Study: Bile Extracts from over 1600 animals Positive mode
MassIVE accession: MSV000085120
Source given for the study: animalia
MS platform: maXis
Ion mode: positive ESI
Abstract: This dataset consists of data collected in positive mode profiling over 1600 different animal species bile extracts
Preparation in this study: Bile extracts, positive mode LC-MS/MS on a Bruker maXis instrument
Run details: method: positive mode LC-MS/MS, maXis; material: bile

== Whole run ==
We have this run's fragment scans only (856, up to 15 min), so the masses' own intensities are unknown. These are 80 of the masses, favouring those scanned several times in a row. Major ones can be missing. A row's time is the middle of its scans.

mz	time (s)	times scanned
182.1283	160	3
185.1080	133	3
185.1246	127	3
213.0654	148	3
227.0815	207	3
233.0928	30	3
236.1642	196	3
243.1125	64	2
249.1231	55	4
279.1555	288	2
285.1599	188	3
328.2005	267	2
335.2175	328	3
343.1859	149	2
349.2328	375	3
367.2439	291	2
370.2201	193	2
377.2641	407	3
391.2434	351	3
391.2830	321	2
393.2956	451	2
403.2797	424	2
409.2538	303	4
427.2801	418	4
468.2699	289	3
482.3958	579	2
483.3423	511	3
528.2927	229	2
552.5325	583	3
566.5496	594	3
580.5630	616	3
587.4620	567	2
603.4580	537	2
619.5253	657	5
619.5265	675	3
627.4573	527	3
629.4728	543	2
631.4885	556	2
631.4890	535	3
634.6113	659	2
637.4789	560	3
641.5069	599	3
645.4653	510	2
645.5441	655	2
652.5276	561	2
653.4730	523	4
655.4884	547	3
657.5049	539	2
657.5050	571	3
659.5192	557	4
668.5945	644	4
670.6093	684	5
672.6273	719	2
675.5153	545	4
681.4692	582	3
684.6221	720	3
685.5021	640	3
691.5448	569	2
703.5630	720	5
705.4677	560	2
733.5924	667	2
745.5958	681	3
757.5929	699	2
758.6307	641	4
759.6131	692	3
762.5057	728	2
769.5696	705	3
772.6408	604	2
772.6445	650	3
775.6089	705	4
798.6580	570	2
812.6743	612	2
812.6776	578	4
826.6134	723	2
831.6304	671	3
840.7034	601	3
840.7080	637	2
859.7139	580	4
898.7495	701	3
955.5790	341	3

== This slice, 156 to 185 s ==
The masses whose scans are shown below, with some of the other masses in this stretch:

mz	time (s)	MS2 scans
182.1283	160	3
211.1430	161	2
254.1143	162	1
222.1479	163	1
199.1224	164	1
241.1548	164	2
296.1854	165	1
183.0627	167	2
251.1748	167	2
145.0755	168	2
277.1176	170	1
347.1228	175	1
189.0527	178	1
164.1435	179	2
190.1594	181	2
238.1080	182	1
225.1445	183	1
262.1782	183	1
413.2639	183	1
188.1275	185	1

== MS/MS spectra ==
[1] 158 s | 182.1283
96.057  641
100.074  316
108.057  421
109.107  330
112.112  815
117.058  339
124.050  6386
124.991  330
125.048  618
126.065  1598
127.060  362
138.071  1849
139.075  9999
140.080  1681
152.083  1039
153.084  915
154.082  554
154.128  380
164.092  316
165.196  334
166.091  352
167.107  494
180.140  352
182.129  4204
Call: Ion C9H16N3O+, likely [M+H]+ of C9H15N3O; structure open. (p = 0.96).
Assigned peaks: 96.057 = C4H6N3+ (loss of C5H10O); 112.112 = C7H14N+ (loss of C2H2N2O); 124.050 = C5H6N3O+ (loss of C4H10); 126.065 = C5H8N3O+ (loss of C4H8); 152.083 = C7H10N3O+ (loss of C2H6); 182.129 = C9H16N3O+ (precursor)

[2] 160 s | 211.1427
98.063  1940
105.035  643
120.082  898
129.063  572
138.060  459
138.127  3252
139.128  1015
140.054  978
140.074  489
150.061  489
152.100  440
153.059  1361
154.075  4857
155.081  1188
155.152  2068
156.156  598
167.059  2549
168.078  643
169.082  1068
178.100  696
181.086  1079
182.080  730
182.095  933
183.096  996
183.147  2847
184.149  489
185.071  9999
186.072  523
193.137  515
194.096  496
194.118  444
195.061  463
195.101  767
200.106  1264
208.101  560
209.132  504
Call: Composition C11H19N2O2+; not identified further. This scan alone may not settle the call.

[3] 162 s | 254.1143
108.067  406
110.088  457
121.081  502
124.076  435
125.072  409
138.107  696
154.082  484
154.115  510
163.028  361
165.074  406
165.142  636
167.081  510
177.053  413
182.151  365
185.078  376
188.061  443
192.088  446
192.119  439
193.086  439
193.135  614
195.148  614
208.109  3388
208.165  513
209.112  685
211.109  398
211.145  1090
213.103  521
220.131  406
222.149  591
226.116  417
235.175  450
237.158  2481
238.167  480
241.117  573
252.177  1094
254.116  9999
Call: Best ion formula, uncertain: C16H16NO2+. This scan alone may not settle the call.

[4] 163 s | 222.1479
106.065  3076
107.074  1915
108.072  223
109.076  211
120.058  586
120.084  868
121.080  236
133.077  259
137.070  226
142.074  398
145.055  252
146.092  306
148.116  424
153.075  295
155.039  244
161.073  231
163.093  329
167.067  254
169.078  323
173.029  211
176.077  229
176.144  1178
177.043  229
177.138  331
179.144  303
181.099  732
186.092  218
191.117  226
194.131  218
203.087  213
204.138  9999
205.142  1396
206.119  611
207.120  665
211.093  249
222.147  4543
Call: Composition C13H20NO2+; not identified further. (p = 0.97).
Assigned peaks: 106.065 = C7H8N+; 176.144 = C12H18N+ (loss of CH2O2); 204.138 = C13H18NO+ (loss of H2O); 206.119 = C12H16NO2+ (loss of CH4); 222.147 = C13H20NO2+ (precursor)

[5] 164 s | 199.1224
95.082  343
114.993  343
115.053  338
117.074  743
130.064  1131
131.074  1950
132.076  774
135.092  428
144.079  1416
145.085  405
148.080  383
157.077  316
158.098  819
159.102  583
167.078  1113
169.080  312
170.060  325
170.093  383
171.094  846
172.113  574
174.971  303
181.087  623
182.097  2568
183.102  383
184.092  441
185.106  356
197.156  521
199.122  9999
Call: Best ion formula, uncertain: C13H15N2+. (p = 0.80).
Assigned peaks: 115.053 = C9H7+ (loss of C4H8N2); 130.064 = C9H8N+ (loss of C4H7N); 135.092 = C8H11N2+ (loss of C5H4); 144.079 = C10H10N+ (loss of C3H5N); 157.077 = C10H9N2+ (loss of C3H6); 172.113 = C12H14N+ (loss of HCN); 182.097 = C13H12N+ (loss of NH3); 185.106 = C12H13N2+ (loss of CH2); 199.122 = C13H15N2+ (precursor)

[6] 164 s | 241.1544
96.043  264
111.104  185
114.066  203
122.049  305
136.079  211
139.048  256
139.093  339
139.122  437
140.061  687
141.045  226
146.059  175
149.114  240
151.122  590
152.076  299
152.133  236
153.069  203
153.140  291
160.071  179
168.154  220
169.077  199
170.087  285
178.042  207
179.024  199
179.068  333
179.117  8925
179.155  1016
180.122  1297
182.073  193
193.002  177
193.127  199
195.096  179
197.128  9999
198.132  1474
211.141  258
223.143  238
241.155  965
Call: Ion C12H21N2O3+, likely [M+H]+ of C12H20N2O3; structure open. (p = 0.76).
Assigned peaks: 139.122 = C8H15N2+; 151.122 = C9H15N2+ (loss of C3H6O3); 179.117 = C10H15N2O+ (loss of C2H6O2); 179.155 = C11H19N2+ (loss of CH2O3); 197.128 = C10H17N2O2+ (loss of C2H4O); 241.155 = C12H21N2O3+ (precursor)

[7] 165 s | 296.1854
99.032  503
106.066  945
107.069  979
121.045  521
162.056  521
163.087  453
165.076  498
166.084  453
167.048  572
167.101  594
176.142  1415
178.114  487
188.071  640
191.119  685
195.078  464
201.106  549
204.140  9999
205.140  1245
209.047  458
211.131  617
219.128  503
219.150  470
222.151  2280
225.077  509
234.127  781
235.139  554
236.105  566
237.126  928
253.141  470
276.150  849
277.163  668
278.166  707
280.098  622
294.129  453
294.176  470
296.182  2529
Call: Best ion formula, uncertain: C16H26NO4+. (p = 0.55).
Assigned peaks: 106.066 = C7H8N+; 107.069 = C4H11O3+; 162.056 = C9H8NO2+; 166.084 = C9H12NO2+; 176.142 = C12H18N+; 204.140 = C13H18NO+ (loss of C3H8O3); 211.131 = C12H19O3+ (loss of C4H7NO); 222.151 = C13H20NO2+ (loss of C3H6O2); 253.141 = C14H21O4+ (loss of C2H5N); 296.182 = C16H26NO4+ (precursor)

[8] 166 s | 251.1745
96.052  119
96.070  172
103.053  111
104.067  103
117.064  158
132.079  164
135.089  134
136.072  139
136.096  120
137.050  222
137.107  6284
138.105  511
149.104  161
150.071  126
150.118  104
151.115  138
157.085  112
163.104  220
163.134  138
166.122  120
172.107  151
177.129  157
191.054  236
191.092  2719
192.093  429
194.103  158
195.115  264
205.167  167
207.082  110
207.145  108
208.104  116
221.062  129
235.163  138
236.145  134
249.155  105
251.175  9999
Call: Best ion formula, uncertain: C14H23N2O2+. This scan alone may not settle the call. (p = 0.80).
Assigned peaks: 137.107 = C8H13N2+; 251.175 = C14H23N2O2+ (precursor)

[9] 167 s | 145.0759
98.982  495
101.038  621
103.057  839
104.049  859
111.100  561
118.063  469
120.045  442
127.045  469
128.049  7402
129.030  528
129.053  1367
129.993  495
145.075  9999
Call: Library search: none. Formula candidates: C9H9N2+ 0.90. Top candidate: [M+H]+ of C9H8N2. Assuming C9H9N2+: fragments: 128.049 C9H6N+, 118.063 C8H8N+, 104.049 C7H6N+, 101.038 C8H5+. Losses from the precursor: NH3 to 128.049.

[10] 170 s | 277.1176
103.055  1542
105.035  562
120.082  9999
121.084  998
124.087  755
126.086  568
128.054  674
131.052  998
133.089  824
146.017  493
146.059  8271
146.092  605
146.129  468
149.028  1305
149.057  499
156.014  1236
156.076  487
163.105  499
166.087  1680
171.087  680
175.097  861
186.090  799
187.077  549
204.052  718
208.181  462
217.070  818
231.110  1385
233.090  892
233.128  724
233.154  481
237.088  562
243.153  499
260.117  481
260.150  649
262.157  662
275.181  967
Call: Ion C14H17N2O4+, likely [M+H]+ of C14H16N2O4; structure open. (p = 0.84).
Assigned peaks: 103.055 = C8H7+; 105.035 = C7H5O+; 120.082 = C8H10N+; 146.059 = C9H8NO+; 149.057 = C4H9N2O4+; 166.087 = C9H12NO2+; 186.090 = C12H12NO+ (loss of C2H5NO3); 187.077 = C12H11O2+ (loss of C2H6N2O2); 231.110 = C13H15N2O2+ (loss of CH2O2); 233.090 = C12H13N2O3+ (loss of C2H4O); 233.128 = C13H17N2O2+ (loss of CO2); 237.088 = C11H13N2O4+ (loss of C3H4)

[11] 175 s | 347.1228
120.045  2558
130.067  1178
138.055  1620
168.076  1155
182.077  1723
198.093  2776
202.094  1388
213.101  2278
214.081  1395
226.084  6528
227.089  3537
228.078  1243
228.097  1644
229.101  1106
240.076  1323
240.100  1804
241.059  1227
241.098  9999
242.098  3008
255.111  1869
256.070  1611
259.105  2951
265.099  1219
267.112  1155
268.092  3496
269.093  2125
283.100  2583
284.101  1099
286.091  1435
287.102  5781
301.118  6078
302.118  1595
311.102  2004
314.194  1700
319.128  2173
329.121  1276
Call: Best ion formula, uncertain: C17H19N2O6+. (p = 0.76).
Assigned peaks: 120.045 = C7H6NO+; 138.055 = C7H8NO2+; 198.093 = C13H12NO+; 213.101 = C13H13N2O+; 227.089 = C11H15O5+; 240.100 = C15H14NO2+; 241.059 = C13H9N2O3+; 241.098 = C14H13N2O2+; 255.111 = C15H15N2O2+ (loss of C2H4O4); 259.105 = C14H15N2O3+ (loss of C3H4O3); 265.099 = C16H13N2O2+; 267.112 = C16H15N2O2+ (loss of CH4O4); 269.093 = C15H13N2O3+ (loss of C2H6O3); 287.102 = C15H15N2O4+ (loss of C2H4O2); 301.118 = C16H17N2O4+ (loss of CH2O2); 311.102 = C17H15N2O4+ (loss of 2 H2O); 319.128 = C16H19N2O5+ (loss of CO)

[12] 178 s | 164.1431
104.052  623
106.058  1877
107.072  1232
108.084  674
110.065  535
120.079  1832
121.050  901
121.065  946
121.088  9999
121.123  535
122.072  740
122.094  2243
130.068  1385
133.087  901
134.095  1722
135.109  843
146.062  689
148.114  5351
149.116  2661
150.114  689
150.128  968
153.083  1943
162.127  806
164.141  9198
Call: Ion C11H18N+, likely [M+H]+ of C11H17N; structure open.

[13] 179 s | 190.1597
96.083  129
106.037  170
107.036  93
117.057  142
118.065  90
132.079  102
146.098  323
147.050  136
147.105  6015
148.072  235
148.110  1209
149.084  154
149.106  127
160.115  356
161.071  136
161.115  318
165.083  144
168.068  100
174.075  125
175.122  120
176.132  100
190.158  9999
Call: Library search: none. Formula candidates: C13H20N+ 0.70. Top candidate: [M+H]+ of C13H19N.

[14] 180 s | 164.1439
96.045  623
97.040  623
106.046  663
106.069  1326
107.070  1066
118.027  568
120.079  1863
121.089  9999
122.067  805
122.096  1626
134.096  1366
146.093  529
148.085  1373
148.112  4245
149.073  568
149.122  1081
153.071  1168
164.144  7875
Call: Ion C11H18N+, likely [M+H]+ of C11H17N; structure open. (p = 0.95).
Assigned peaks: 120.079 = C8H10N+ (loss of C3H8); 122.096 = C8H12N+ (loss of C3H6); 134.096 = C9H12N+ (loss of C2H6); 148.112 = C10H14N+ (loss of CH4); 164.144 = C11H18N+ (precursor)
Structure candidates for C11H17N [M+H]+, most likely first: N,N-dimethyl-4-propan-2-ylaniline, CC(C)c1ccc(N(C)C)cc1 (0.16); CCCCc1cncc(CC)c1 (in silico) (0.05); 2-butyl-3,4-dimethylpyridine, CCCCc1nccc(C)c1C (0.04); not listed (0.75)

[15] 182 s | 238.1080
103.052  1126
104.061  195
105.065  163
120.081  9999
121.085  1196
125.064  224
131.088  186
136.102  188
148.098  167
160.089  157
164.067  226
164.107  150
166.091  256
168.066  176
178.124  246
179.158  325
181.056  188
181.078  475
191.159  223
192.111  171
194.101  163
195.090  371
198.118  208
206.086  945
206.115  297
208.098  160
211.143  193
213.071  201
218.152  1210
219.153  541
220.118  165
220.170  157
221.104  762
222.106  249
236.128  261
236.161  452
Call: Ion C12H16NO4+, likely [M+H]+ of C12H15NO4; structure open. This scan alone may not settle the call. (p = 0.87).
Assigned peaks: 103.052 = C8H7+; 120.081 = C8H10N+
Structure candidates for C12H15NO4 [M+H]+, most likely first: N-lactoyl-phenylalanine, CC(O)C(=O)NC(Cc1ccccc1)C(=O)O (0.18); not listed (0.82)

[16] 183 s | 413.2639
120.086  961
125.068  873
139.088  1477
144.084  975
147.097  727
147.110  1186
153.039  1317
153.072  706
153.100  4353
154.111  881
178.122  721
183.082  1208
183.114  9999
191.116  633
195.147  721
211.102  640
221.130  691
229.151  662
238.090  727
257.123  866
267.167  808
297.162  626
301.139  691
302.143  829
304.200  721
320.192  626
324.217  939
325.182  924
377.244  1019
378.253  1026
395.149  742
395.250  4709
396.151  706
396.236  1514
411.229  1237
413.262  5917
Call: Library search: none. No confident formula. Losses from the precursor: NH3 to 396.236, H2O to 395.250, 2 H2O to 377.244.

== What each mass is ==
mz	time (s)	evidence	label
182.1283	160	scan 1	probably C9H15N3O [M+H]+
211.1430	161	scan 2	probably C11H19N2O2+
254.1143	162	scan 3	tentatively C16H16NO2+
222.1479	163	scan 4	C13H20NO2+
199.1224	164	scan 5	tentatively C13H15N2+
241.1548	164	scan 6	probably C12H20N2O3 [M+H]+
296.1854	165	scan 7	tentatively C16H26NO4+
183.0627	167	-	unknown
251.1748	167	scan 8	tentatively C14H23N2O2+
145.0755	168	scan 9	unknown
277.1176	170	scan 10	probably C14H16N2O4 [M+H]+
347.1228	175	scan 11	tentatively C17H19N2O6+
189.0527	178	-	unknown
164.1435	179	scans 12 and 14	probably C11H17N [M+H]+
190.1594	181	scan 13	unknown
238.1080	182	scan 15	probably C12H15NO4 [M+H]+
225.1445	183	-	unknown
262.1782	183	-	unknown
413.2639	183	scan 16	unknown
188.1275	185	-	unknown